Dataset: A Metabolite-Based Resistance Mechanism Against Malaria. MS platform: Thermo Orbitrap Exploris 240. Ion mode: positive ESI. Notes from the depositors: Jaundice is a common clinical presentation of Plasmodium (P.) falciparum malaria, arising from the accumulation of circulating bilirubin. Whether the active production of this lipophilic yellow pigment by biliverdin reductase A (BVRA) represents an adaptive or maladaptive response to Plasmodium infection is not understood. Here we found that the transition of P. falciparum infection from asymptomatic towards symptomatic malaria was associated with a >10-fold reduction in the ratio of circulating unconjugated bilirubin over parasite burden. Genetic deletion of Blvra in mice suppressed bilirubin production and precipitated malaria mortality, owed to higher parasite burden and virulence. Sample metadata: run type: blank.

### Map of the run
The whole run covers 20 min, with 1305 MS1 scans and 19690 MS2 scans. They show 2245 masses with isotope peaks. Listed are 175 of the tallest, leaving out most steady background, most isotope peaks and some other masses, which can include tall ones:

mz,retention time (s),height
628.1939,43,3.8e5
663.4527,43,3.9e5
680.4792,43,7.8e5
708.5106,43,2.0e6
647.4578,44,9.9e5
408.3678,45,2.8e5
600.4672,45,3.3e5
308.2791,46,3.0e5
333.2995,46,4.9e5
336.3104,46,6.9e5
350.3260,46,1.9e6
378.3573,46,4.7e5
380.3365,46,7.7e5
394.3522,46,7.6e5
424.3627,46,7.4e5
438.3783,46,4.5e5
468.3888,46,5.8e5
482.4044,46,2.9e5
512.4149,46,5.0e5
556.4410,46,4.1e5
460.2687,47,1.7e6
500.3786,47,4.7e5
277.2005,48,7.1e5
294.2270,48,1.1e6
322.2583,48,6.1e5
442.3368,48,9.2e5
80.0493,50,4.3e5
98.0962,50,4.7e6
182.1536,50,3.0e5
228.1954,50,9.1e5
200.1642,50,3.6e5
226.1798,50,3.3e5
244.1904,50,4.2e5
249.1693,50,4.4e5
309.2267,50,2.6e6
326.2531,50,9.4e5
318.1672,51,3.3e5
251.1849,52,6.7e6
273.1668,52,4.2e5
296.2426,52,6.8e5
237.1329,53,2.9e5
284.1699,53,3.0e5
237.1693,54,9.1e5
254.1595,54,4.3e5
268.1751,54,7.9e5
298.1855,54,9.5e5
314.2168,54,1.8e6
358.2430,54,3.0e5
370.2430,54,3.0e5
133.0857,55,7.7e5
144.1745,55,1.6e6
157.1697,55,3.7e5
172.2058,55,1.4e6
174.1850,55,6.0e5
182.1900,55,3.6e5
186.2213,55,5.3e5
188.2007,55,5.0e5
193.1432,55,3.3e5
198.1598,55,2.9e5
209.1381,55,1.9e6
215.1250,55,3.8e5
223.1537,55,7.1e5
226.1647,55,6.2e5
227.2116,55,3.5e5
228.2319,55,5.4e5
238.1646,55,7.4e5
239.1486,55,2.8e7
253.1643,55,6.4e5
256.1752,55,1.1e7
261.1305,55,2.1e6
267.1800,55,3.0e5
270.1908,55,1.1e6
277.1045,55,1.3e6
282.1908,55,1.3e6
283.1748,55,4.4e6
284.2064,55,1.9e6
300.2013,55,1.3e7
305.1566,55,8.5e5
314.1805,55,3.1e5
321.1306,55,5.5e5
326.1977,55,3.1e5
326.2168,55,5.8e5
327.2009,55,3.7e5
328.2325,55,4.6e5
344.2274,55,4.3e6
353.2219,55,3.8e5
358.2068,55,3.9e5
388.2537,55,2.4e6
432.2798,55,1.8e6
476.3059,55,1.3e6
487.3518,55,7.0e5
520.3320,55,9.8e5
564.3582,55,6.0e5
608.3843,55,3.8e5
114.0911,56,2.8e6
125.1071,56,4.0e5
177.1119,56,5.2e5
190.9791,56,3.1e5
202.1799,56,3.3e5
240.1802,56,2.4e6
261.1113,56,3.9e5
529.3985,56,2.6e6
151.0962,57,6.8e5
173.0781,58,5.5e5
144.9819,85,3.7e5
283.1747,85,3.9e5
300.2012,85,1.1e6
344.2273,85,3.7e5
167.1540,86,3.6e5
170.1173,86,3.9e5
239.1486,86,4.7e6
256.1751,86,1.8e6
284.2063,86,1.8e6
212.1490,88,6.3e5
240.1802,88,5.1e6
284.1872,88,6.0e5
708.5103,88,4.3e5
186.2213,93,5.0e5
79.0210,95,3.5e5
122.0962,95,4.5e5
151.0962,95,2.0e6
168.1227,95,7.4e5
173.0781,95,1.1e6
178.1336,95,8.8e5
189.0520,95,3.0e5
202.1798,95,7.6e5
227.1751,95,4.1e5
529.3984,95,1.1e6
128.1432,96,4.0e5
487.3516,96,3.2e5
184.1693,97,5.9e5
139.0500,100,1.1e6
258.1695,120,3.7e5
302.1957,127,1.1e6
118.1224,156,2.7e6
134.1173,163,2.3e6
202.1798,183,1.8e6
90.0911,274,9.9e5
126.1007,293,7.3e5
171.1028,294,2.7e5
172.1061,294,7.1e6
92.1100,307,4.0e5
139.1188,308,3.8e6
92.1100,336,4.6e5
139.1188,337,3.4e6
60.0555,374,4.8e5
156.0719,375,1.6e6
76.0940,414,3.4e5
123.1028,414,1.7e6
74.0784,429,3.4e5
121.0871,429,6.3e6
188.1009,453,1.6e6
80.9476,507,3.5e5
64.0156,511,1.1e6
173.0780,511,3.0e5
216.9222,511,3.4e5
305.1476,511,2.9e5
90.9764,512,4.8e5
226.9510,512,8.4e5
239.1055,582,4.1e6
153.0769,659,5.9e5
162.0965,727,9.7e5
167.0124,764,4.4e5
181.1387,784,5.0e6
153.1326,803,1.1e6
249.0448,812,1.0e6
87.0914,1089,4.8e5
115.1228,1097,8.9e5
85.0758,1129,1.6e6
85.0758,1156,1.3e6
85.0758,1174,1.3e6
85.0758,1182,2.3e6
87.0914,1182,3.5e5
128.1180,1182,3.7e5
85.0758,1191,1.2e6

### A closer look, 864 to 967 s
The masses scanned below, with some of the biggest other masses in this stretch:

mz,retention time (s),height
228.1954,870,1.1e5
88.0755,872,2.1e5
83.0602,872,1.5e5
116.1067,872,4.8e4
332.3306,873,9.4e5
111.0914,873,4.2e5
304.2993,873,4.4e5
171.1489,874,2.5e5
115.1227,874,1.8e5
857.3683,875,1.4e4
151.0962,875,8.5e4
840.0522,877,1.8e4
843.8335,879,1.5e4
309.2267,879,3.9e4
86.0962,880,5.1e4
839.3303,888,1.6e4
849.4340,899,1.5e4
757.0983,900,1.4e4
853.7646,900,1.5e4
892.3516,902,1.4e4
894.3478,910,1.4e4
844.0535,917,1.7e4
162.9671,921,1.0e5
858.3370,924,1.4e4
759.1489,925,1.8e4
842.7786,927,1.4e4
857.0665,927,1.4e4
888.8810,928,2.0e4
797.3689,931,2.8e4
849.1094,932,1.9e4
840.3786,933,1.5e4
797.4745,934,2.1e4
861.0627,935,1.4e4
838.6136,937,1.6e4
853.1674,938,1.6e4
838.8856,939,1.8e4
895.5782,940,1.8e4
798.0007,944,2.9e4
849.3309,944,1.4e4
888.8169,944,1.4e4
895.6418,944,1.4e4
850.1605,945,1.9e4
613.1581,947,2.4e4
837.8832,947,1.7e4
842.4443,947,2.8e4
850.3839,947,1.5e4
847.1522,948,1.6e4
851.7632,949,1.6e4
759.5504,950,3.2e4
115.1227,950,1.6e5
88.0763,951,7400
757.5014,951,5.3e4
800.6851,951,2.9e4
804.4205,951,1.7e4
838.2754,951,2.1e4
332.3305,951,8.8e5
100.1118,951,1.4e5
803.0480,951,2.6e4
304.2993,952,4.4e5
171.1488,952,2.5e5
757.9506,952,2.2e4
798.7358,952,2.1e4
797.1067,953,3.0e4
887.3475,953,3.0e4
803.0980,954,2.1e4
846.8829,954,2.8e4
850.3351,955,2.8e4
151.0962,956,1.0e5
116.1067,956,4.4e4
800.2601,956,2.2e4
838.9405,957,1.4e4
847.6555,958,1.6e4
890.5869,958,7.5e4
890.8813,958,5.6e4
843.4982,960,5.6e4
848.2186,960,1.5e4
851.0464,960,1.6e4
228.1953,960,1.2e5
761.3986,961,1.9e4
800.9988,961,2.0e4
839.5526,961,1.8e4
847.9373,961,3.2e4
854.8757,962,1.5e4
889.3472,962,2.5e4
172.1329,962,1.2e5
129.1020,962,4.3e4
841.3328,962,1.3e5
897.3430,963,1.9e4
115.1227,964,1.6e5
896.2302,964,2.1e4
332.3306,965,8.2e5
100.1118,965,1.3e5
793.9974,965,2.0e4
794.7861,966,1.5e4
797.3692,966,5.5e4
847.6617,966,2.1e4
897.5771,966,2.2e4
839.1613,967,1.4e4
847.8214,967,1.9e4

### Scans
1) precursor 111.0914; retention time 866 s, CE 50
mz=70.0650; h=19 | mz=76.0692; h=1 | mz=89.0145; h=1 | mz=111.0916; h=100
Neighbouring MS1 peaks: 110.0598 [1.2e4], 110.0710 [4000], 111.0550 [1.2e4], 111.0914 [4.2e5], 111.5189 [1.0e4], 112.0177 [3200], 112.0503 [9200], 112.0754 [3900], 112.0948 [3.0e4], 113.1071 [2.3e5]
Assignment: Ion formula C6H11N2+; adduct and structure open. Estimated probability 0.99.
Peaks:
- 70.0650 = C4H8N+ loss of C2H3N
- 111.0916 = C6H11N2+ (precursor)

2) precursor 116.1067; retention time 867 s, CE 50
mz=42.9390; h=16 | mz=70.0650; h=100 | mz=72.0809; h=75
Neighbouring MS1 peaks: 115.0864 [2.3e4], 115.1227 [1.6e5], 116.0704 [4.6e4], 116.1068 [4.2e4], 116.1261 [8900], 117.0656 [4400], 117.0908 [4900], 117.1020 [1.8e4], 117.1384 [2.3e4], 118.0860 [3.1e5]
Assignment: Ion formula C6H14NO+; adduct and structure open. Estimated probability 1.00.
Peaks:
- 70.0650 = C4H8N+ loss of C2H6O
- 72.0809 = C4H10N+ loss of C2H4O

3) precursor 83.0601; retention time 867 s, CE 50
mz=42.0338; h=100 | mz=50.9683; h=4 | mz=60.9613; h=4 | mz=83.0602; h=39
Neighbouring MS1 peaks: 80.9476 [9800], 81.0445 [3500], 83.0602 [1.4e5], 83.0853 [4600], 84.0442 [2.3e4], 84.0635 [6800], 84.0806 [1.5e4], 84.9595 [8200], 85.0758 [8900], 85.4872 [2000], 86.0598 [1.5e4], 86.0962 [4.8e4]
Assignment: Ion formula C4H7N2+; adduct and structure open. Estimated probability 0.94.
Peaks:
- 42.0338 = C2H4N+ loss of C2H3N
- 83.0602 = C4H7N2+ (precursor)

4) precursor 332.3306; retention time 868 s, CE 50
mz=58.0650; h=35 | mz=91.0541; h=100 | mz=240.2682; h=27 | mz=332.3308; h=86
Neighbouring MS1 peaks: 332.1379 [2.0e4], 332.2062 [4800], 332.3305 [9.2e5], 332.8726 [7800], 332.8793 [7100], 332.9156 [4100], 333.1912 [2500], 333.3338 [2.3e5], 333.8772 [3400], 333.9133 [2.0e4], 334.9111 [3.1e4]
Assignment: Ion formula C23H42N+; adduct and structure open. Estimated probability 1.00. Likely class: Benzene and substituted derivatives.
Peaks:
- 58.0650 = C3H8N+
- 91.0541 = C7H7+
- 240.2682 = C16H34N+ loss of C7H8
- 332.3308 = C23H42N+ (precursor)

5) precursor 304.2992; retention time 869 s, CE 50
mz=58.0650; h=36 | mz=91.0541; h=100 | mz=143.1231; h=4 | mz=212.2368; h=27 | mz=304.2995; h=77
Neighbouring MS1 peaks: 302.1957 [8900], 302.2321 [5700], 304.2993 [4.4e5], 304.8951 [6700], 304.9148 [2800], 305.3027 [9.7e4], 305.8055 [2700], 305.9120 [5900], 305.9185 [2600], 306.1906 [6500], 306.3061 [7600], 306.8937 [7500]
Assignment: Benzododecinium, CCCCCCCCCCCC[N+](C)(C)Cc1ccccc1 or a close isomer (C21H38N, [M]+). Estimated probability 0.97. Likely class: Benzene and substituted derivatives.
Peaks:
- 58.0650 = C3H8N+
- 91.0541 = C7H7+
- 212.2368 = C14H30N+ loss of C7H8
- 304.2995 = C21H38N+ (precursor)

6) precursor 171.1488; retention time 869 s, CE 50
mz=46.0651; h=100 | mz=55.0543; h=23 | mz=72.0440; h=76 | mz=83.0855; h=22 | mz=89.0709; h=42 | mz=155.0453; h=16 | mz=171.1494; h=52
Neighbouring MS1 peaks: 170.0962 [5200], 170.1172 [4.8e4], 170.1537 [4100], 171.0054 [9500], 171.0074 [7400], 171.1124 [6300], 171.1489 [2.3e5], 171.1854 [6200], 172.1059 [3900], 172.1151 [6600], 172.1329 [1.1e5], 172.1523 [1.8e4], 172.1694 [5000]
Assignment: C9H18N2O, seen as [M+H]+; assigned to 3-Cyclohexyl-1,1-dimethylurea, CN(C)C(=O)NC1CCCCC1. Estimated probability 0.92. Likely class: Organic carbonic acids and derivatives.
Peaks:
- 46.0651 = C2H8N+ loss of C7H11NO
- 55.0543 = C4H7+ loss of C5H12N2O
- 72.0440 = C3H6NO+ loss of C6H13N
- 83.0855 = C6H11+ from *C1CCCCC1
- 89.0709 = C3H9N2O+ loss of C6H10
- 171.1494 = C9H19N2O+ (precursor)
Structure candidates for C9H18N2O [M+H]+, most likely first:
- 3-Cyclohexyl-1,1-dimethylurea, CN(C)C(=O)NC1CCCCC1 (0.92)
- none of these (0.08)

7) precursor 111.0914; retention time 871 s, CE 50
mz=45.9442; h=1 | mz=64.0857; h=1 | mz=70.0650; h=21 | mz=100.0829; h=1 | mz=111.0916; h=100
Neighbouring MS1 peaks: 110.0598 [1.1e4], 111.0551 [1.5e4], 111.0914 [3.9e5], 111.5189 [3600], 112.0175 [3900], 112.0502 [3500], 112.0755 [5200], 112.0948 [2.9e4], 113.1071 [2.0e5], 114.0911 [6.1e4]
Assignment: Ion formula C6H11N2+; adduct and structure open. Estimated probability 0.99.
Peaks:
- 70.0650 = C4H8N+ loss of C2H3N
- 111.0916 = C6H11N2+ (precursor)

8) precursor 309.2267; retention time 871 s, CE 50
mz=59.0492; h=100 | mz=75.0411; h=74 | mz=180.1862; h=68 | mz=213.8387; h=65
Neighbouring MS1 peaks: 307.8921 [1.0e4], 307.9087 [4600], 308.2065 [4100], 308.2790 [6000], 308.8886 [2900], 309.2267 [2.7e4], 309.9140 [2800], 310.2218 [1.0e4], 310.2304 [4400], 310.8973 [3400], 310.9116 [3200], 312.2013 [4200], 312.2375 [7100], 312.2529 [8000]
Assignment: Ion formula C15H33O6+; adduct and structure open. Estimated probability 0.90.
Peaks:
- 59.0492 = C3H7O+

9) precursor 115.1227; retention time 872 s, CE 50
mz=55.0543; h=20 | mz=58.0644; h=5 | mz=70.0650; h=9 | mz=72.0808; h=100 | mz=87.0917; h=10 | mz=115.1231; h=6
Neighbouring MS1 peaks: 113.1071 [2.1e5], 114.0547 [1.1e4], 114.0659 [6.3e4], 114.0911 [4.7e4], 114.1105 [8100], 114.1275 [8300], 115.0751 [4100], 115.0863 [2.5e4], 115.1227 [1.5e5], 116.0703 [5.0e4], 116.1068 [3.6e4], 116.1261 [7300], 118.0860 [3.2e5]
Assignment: Ion C6H15N2+, likely [M+H]+ of C6H14N2; structure open. Estimated probability 0.74.
Peaks:
- 55.0543 = C4H7+ loss of C2H8N2
- 58.0644 = C3H8N+ loss of C3H7N
- 70.0650 = C4H8N+ loss of C2H7N
- 72.0808 = C4H10N+ loss of C2H5N
- 87.0917 = C4H11N2+ loss of C2H4
- 115.1231 = C6H15N2+ (precursor)
Structure candidates for C6H14N2 [M+H]+, most likely first:
- 2,4,5-trimethylimidazolidine, CC1NC(C)C(C)N1 (0.05)
- 2-methyl-1,3-diazepane, CC1NCCCCN1 (0.04)
- N'-ethenylbutane-1,4-diamine, C=CNCCCCN (0.04)
- 2-(aziridin-1-yl)-2-methylpropan-1-amine, CC(C)(CN)N1CC1 (0.03)
- none of these (0.84)

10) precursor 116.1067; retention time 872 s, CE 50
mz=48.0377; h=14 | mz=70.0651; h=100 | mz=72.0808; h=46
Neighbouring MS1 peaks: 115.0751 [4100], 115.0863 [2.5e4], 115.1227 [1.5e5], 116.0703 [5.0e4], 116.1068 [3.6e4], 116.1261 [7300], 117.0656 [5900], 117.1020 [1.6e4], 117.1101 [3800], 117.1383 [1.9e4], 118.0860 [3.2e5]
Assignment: Ion formula C6H14NO+; adduct and structure open. Estimated probability 1.00.
Peaks:
- 70.0651 = C4H8N+ loss of C2H6O
- 72.0808 = C4H10N+ loss of C2H4O

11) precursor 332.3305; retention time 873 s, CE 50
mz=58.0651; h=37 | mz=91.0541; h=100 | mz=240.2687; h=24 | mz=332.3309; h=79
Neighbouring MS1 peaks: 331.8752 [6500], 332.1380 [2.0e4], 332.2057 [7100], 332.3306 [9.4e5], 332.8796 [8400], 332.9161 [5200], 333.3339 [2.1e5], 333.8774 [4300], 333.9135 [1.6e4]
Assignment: Benzyl-dimethyl-tetradecylammonium, CCCCCCCCCCCCCC[N+](C)(C)Cc1ccccc1 or a close isomer (C23H42N, [M]+). Estimated probability 0.97. Likely class: Benzene and substituted derivatives.
Peaks:
- 58.0651 = C3H8N+
- 91.0541 = C7H7+
- 240.2687 = C16H34N+ loss of C7H8
- 332.3309 = C23H42N+ (precursor)

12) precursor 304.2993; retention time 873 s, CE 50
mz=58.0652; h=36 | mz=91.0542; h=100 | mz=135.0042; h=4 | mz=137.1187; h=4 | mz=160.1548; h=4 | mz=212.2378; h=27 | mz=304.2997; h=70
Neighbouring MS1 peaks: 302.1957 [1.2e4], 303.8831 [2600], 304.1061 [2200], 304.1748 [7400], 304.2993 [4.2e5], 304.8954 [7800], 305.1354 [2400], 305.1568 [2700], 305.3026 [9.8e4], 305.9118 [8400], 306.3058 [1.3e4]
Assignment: Benzododecinium, CCCCCCCCCCCC[N+](C)(C)Cc1ccccc1 or a close isomer (C21H38N, [M]+). Estimated probability 0.97. Likely class: Benzene and substituted derivatives.
Peaks:
- 58.0652 = C3H8N+
- 91.0542 = C7H7+
- 212.2378 = C14H30N+ loss of C7H8
- 304.2997 = C21H38N+ (precursor)

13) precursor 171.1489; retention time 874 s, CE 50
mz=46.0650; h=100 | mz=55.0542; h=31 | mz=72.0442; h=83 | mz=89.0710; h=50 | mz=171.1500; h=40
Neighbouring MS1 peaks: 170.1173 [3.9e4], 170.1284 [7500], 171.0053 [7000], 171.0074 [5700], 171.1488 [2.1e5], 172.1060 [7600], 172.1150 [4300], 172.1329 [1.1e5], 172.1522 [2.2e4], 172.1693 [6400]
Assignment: Ion C9H19N2O+, likely [M+H]+ of C9H18N2O; structure open. Estimated probability 0.99. Likely class: Organic carbonic acids and derivatives.
Peaks:
- 46.0650 = C2H8N+ loss of C7H11NO
- 55.0542 = C4H7+ loss of C5H12N2O
- 72.0442 = C3H6NO+ loss of C6H13N
- 89.0710 = C3H9N2O+ loss of C6H10
- 171.1500 = C9H19N2O+ (precursor)
Structure candidates for C9H18N2O [M+H]+, most likely first:
- 3-Cyclohexyl-1,1-dimethylurea, CN(C)C(=O)NC1CCCCC1 (0.31)
- none of these (0.69)

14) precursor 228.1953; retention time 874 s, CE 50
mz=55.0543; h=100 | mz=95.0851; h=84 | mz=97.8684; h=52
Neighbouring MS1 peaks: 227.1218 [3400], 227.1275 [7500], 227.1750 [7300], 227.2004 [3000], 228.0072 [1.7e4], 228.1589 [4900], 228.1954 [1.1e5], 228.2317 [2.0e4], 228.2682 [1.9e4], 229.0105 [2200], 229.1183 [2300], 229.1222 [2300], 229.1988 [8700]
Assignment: Ion formula C13H26NO2+; adduct and structure open. Estimated probability 0.98.
Peaks:
- 55.0543 = C4H7+ loss of C9H19NO2
- 95.0851 = C7H11+ loss of C6H15NO2

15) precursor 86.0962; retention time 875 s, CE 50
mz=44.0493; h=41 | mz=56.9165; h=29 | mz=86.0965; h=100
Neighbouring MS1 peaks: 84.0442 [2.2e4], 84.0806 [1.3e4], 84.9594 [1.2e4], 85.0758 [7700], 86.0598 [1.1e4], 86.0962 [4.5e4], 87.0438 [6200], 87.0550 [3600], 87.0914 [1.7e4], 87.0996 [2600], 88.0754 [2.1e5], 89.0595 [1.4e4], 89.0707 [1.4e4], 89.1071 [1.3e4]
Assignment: Ion formula C5H12N+; adduct and structure open. May be an in-source fragment. Estimated probability 0.95.
Peaks:
- 44.0493 = C2H6N+ loss of C3H6
- 86.0965 = C5H12N+ (precursor)

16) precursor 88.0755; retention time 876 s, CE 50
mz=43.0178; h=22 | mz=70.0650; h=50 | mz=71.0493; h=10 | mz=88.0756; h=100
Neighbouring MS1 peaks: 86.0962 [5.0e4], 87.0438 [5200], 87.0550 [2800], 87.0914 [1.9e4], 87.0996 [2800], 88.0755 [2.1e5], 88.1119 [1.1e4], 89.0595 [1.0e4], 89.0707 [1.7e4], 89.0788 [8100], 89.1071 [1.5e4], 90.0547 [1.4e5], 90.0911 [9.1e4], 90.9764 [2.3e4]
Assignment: Ion C4H10NO+, likely [M+H]+ of C4H9NO; structure open. Estimated probability 0.95.
Peaks:
- 43.0178 = C2H3O+ loss of C2H7N
- 70.0650 = C4H8N+ loss of H2O
- 71.0493 = C4H7O+ loss of NH3
- 88.0756 = C4H10NO+ (precursor)
Structure candidates for C4H9NO [M+H]+, most likely first:
- 3-aminobutan-2-one, CC(=O)C(C)N (0.23)
- 4-iminobutan-2-ol, CC(O)CC=N (0.03)
- none of these (0.74)

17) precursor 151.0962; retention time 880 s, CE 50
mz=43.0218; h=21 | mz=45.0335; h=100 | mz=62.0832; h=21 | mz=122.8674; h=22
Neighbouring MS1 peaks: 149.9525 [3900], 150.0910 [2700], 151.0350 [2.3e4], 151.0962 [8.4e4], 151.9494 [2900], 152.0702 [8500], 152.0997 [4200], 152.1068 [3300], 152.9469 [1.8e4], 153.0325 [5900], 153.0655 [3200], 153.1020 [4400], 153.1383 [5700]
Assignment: Ion formula C6H15O4+; adduct and structure open. Estimated probability 1.00.
Peaks:
- 45.0335 = C2H5O+ loss of C4H10O3
Structure candidates for C6H14O4 [M+H]+, most likely first:
- Triethylene glycol, OCCOCCOCCO (0.25)
- 2,4-dimethoxybutane-1,3-diol, COCC(O)C(CO)OC (0.04)
- none of these (0.71)

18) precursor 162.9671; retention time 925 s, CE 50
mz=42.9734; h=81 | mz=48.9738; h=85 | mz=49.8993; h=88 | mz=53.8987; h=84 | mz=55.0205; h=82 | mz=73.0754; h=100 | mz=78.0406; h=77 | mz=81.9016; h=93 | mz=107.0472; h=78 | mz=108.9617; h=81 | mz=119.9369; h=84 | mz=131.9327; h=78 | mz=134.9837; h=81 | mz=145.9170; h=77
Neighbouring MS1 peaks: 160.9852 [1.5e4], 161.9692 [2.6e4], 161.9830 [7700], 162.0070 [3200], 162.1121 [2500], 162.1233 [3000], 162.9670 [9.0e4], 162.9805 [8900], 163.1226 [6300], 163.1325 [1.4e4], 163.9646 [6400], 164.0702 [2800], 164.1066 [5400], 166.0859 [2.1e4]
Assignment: Reads as inorganic or metal-containing ion. Estimated probability 0.65.

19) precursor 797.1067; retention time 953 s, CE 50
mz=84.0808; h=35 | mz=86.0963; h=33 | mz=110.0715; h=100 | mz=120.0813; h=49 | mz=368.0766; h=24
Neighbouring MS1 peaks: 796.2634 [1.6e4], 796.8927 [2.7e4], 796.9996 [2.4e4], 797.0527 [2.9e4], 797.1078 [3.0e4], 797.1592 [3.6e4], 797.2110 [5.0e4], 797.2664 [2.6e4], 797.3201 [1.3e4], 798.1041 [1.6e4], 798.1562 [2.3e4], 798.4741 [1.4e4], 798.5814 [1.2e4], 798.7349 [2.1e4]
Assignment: No formula scored well. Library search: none. The spectrum may be mixed.

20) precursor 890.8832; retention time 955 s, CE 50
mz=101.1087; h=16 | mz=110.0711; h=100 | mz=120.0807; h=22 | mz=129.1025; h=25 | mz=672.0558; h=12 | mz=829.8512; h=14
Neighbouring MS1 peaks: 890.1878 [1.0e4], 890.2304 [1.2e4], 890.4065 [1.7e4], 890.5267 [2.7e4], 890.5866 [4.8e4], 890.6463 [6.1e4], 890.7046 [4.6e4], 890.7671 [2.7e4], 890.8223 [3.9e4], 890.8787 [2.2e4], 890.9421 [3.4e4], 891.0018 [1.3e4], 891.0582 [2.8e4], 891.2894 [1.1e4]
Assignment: No formula scored well. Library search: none. The spectrum may be mixed.

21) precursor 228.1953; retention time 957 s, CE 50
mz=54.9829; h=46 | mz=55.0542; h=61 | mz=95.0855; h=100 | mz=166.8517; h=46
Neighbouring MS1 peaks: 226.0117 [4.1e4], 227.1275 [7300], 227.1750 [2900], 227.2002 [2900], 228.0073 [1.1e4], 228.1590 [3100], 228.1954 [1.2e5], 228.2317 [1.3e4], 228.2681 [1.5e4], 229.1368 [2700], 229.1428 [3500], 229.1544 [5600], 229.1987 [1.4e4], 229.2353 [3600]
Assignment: Ion formula C13H26NO2+; adduct and structure open. Estimated probability 0.98.
Peaks:
- 55.0542 = C4H7+ loss of C9H19NO2
- 95.0855 = C7H11+ loss of C6H15NO2

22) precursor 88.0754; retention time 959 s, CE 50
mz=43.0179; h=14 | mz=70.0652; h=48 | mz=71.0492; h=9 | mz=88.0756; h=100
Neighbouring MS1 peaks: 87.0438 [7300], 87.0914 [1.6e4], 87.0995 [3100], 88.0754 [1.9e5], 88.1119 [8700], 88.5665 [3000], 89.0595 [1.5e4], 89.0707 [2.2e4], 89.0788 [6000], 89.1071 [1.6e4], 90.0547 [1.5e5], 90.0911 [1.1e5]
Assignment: Ion C4H10NO+, likely [M+H]+ of C4H9NO; structure open. Estimated probability 0.95.
Peaks:
- 43.0179 = C2H3O+ loss of C2H7N
- 70.0652 = C4H8N+ loss of H2O
- 71.0492 = C4H7O+ loss of NH3
- 88.0756 = C4H10NO+ (precursor)
Structure candidates for C4H9NO [M+H]+, most likely first:
- 3-aminobutan-2-one, CC(=O)C(C)N (0.23)
- 4-iminobutan-2-ol, CC(O)CC=N (0.03)
- none of these (0.74)

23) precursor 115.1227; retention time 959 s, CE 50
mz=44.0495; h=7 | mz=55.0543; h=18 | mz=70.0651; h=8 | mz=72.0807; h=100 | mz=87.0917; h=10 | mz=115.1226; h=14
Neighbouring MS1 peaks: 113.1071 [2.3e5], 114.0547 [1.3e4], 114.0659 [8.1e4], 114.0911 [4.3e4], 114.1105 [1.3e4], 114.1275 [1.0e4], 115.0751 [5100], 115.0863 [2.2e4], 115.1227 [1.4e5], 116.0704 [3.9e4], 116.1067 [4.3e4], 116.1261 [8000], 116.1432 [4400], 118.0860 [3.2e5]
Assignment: Ion C6H15N2+, likely [M+H]+ of C6H14N2; structure open. Estimated probability 0.74.
Peaks:
- 44.0495 = C2H6N+ loss of C4H9N
- 55.0543 = C4H7+ loss of C2H8N2
- 70.0651 = C4H8N+ loss of C2H7N
- 72.0807 = C4H10N+ loss of C2H5N
- 87.0917 = C4H11N2+ loss of C2H4
- 115.1226 = C6H15N2+ (precursor)
Structure candidates for C6H14N2 [M+H]+, most likely first:
- 2,4,5-trimethylimidazolidine, CC1NC(C)C(C)N1 (0.05)
- 2-methyl-1,3-diazepane, CC1NCCCCN1 (0.04)
- N'-ethenylbutane-1,4-diamine, C=CNCCCCN (0.04)
- 2-(aziridin-1-yl)-2-methylpropan-1-amine, CC(C)(CN)N1CC1 (0.03)
- none of these (0.84)

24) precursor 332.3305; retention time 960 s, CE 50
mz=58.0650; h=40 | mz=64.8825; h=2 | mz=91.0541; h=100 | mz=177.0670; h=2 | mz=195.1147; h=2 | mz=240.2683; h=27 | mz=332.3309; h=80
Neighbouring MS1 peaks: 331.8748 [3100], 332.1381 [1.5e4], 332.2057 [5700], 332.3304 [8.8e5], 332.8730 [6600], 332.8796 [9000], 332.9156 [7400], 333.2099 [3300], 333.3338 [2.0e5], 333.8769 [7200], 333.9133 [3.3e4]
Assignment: Ion formula C23H42N+; adduct and structure open. Estimated probability 1.00. Likely class: Benzene and substituted derivatives.
Peaks:
- 58.0650 = C3H8N+
- 91.0541 = C7H7+
- 240.2683 = C16H34N+ loss of C7H8
- 332.3309 = C23H42N+ (precursor)

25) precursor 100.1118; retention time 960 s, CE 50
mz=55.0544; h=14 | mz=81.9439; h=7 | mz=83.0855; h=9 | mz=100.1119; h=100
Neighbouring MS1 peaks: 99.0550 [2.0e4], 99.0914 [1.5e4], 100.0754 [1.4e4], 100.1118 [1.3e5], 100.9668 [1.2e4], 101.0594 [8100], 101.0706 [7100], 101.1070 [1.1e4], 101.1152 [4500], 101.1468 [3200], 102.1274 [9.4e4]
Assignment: Ion formula C6H14N+; adduct and structure open. Estimated probability 1.00.
Peaks:
- 55.0544 = C4H7+ loss of C2H7N
- 83.0855 = C6H11+ loss of NH3
- 100.1119 = C6H14N+ (precursor)

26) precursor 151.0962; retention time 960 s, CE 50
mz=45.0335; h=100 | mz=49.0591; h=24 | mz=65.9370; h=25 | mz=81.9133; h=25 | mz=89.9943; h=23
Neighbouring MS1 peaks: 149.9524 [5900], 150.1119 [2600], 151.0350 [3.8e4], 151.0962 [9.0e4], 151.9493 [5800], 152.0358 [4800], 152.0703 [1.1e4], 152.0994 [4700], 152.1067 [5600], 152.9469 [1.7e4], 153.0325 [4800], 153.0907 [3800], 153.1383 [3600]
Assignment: Ion formula C6H15O4+; adduct and structure open. Estimated probability 1.00.
Peaks:
- 45.0335 = C2H5O+ loss of C4H10O3
Structure candidates for C6H14O4 [M+H]+, most likely first:
- Triethylene glycol, OCCOCCOCCO (0.25)
- 2,4-dimethoxybutane-1,3-diol, COCC(O)C(CO)OC (0.04)
- none of these (0.71)

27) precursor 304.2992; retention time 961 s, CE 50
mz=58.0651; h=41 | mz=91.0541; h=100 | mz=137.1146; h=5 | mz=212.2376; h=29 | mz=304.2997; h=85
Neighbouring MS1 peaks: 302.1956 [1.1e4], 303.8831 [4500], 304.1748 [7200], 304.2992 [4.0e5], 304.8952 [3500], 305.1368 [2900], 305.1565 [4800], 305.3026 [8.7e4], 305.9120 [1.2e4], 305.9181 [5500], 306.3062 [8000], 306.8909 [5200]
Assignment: Benzododecinium, CCCCCCCCCCCC[N+](C)(C)Cc1ccccc1 or a close isomer (C21H38N, [M]+). Estimated probability 0.97. Likely class: Benzene and substituted derivatives.
Peaks:
- 58.0651 = C3H8N+
- 91.0541 = C7H7+
- 212.2376 = C14H30N+ loss of C7H8
- 304.2997 = C21H38N+ (precursor)

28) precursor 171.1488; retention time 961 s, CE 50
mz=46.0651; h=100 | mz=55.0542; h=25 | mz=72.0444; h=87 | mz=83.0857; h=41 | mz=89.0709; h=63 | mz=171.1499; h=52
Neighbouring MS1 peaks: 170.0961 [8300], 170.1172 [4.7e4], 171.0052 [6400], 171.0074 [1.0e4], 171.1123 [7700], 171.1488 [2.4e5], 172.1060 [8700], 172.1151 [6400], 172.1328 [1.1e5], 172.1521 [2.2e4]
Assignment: C9H18N2O, seen as [M+H]+; assigned to 3-Cyclohexyl-1,1-dimethylurea, CN(C)C(=O)NC1CCCCC1. Estimated probability 0.92. Likely class: Organic carbonic acids and derivatives.
Peaks:
- 46.0651 = C2H8N+ loss of C7H11NO
- 55.0542 = C4H7+ loss of C5H12N2O
- 72.0444 = C3H6NO+ loss of C6H13N
- 83.0857 = C6H11+ from *C1CCCCC1
- 89.0709 = C3H9N2O+ loss of C6H10
- 171.1499 = C9H19N2O+ (precursor)
Structure candidates for C9H18N2O [M+H]+, most likely first:
- 3-Cyclohexyl-1,1-dimethylurea, CN(C)C(=O)NC1CCCCC1 (0.92)
- none of these (0.08)

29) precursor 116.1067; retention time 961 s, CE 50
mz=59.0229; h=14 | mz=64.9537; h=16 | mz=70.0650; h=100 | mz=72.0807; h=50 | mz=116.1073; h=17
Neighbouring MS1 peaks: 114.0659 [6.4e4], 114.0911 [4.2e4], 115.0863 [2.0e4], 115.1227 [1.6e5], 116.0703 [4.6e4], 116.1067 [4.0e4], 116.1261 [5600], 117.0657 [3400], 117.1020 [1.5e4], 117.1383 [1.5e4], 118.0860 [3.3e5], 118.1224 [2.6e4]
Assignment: Ion formula C6H14NO+; adduct and structure open. Estimated probability 1.00.
Peaks:
- 70.0650 = C4H8N+ loss of C2H6O
- 72.0807 = C4H10N+ loss of C2H4O
- 116.1073 = C6H14NO+ (precursor)

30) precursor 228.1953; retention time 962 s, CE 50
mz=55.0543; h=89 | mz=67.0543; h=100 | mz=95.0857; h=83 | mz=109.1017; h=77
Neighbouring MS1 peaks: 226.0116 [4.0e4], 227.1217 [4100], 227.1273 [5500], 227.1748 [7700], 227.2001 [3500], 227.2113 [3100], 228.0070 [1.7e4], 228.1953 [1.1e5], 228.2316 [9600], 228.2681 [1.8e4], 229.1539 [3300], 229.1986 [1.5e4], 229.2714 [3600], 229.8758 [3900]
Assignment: Ion formula C13H26NO2+; adduct and structure open. Estimated probability 0.99.
Peaks:
- 55.0543 = C4H7+ loss of C9H19NO2
- 67.0543 = C5H7+ loss of C8H19NO2
- 95.0857 = C7H11+ loss of C6H15NO2
- 109.1017 = C8H13+ loss of C5H13NO2

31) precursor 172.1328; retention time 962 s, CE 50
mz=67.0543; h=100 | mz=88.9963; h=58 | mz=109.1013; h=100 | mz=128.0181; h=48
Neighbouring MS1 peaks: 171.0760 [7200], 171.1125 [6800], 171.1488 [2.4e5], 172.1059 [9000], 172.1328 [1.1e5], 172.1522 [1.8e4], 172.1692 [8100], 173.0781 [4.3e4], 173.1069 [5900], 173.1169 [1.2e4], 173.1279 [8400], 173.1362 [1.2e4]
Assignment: Ion formula C9H18NO2+; adduct and structure open. Estimated probability 0.99.
Peaks:
- 67.0543 = C5H7+ loss of C4H11NO2
- 109.1013 = C8H13+ loss of CH5NO2

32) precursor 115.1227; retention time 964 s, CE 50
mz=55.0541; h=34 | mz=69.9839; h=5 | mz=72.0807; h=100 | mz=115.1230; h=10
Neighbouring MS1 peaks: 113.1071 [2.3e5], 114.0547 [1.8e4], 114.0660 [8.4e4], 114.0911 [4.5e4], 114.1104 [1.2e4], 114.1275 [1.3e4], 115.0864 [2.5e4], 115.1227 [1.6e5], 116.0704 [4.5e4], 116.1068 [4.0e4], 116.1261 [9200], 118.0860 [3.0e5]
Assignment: Ion formula C6H15N2+; adduct and structure open. Estimated probability 0.99.
Peaks:
- 55.0541 = C4H7+ loss of C2H8N2
- 72.0807 = C4H10N+ loss of C2H5N
- 115.1230 = C6H15N2+ (precursor)

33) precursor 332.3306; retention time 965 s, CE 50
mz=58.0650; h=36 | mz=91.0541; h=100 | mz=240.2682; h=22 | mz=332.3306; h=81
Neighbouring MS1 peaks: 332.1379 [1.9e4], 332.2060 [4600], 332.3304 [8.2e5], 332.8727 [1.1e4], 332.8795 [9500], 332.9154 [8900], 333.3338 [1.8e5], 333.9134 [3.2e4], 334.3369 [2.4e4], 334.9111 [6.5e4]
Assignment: Benzyl-dimethyl-tetradecylammonium, CCCCCCCCCCCCCC[N+](C)(C)Cc1ccccc1 or a close isomer (C23H42N, [M]+). Estimated probability 0.97. Likely class: Benzene and substituted derivatives.
Peaks:
- 58.0650 = C3H8N+
- 91.0541 = C7H7+
- 240.2682 = C16H34N+ loss of C7H8
- 332.3306 = C23H42N+ (precursor)

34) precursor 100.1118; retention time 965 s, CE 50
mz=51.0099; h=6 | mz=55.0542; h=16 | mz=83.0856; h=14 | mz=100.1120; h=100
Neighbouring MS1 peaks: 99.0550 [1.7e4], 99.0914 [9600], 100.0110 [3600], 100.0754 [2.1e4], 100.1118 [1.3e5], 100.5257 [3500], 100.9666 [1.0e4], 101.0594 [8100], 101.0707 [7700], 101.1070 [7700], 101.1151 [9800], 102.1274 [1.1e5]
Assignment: Ion formula C6H14N+; adduct and structure open. Estimated probability 1.00.
Peaks:
- 55.0542 = C4H7+ loss of C2H7N
- 83.0856 = C6H11+ loss of NH3
- 100.1120 = C6H14N+ (precursor)

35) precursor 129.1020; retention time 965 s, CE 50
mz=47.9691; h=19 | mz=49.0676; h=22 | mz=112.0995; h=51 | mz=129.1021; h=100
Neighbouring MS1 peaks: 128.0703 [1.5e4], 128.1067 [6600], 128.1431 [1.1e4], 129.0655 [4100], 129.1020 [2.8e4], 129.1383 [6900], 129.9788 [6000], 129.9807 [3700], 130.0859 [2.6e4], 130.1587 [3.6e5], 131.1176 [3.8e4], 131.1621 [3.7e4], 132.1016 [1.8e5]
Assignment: Ion formula C6H13N2O+; adduct and structure open. Estimated probability 0.93.

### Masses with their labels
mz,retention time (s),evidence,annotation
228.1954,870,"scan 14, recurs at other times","C13H26NO2+ (perhaps background, or a peak's tail)"
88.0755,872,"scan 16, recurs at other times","probably C4H9NO [M+H]+ (perhaps background, or a peak's tail)"
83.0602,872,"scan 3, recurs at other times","C4H7N2+ (perhaps background, or a peak's tail)"
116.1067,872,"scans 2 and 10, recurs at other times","C6H14NO+ (perhaps background, or a peak's tail)"
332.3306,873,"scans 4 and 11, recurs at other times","Benzyl-dimethyl-tetradecylammonium or an isomer, C23H42N [M]+, usually a lab contaminant (perhaps background, or a peak's tail)"
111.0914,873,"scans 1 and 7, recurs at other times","C6H11N2+ (perhaps background, or a peak's tail)"
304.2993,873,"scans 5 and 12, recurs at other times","Benzododecinium or an isomer, C21H38N [M]+, usually a lab contaminant (perhaps background, or a peak's tail)"
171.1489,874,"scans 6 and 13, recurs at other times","3-Cyclohexyl-1,1-dimethylurea, C9H18N2O [M+H]+ (perhaps background, or a peak's tail)"
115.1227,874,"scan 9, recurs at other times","probably C6H14N2 [M+H]+ (perhaps background, or a peak's tail)"
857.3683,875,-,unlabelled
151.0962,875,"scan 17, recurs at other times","C6H15O4+ (perhaps background, or a peak's tail)"
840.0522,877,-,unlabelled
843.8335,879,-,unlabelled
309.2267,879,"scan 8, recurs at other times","C15H33O6+ (perhaps background, or a peak's tail)"
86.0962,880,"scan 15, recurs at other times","probably C5H12N+ (perhaps background, or a peak's tail)"
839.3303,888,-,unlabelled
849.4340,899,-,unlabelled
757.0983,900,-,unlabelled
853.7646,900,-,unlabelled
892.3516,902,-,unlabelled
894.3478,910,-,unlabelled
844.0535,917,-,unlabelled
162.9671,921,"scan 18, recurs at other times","probably an inorganic or metal-containing ion (perhaps background, or a peak's tail)"
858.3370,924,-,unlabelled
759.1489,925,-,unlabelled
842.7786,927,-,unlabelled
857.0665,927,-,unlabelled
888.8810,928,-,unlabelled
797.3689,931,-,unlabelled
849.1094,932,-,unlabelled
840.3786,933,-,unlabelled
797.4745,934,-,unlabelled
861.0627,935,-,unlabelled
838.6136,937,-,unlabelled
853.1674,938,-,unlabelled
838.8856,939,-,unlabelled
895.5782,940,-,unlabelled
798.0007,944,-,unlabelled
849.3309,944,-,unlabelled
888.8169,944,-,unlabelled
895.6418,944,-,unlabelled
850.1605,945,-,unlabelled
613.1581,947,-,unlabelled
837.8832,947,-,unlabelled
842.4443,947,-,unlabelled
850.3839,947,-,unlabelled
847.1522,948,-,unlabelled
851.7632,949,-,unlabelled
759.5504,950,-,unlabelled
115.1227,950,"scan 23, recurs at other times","probably C6H14N2 [M+H]+ (perhaps background, or a peak's tail)"
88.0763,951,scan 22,probably C4H9NO [M+H]+
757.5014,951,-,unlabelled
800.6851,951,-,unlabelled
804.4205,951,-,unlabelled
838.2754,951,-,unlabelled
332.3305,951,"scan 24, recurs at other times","C23H42N+ (perhaps background, or a peak's tail)"
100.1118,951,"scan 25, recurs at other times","C6H14N+ (perhaps background, or a peak's tail)"
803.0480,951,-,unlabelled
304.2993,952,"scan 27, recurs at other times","Benzododecinium or an isomer, C21H38N [M]+, usually a lab contaminant (perhaps background, or a peak's tail)"
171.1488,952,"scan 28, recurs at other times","3-Cyclohexyl-1,1-dimethylurea, C9H18N2O [M+H]+ (perhaps background, or a peak's tail)"
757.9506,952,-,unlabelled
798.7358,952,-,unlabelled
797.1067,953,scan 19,unlabelled
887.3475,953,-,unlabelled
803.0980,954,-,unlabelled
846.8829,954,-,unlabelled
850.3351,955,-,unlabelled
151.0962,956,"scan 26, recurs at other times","C6H15O4+ (perhaps background, or a peak's tail)"
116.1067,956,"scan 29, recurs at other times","C6H14NO+ (perhaps background, or a peak's tail)"
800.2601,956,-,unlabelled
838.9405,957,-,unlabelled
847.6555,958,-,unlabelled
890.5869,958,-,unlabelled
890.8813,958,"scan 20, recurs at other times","unlabelled (perhaps background, or a peak's tail)"
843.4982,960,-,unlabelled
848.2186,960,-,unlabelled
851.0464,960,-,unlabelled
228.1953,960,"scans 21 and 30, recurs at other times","C13H26NO2+ (perhaps background, or a peak's tail)"
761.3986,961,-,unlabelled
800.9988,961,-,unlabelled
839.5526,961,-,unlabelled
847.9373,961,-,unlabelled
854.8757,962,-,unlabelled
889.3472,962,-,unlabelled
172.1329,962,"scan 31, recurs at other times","C9H18NO2+ (perhaps background, or a peak's tail)"
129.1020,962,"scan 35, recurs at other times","C6H13N2O+ (perhaps background, or a peak's tail)"
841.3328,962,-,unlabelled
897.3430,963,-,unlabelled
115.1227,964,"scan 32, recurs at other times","C6H15N2+ (perhaps background, or a peak's tail)"
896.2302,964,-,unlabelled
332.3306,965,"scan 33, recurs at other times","Benzyl-dimethyl-tetradecylammonium or an isomer, C23H42N [M]+, usually a lab contaminant (perhaps background, or a peak's tail)"
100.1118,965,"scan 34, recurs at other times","C6H14N+ (perhaps background, or a peak's tail)"
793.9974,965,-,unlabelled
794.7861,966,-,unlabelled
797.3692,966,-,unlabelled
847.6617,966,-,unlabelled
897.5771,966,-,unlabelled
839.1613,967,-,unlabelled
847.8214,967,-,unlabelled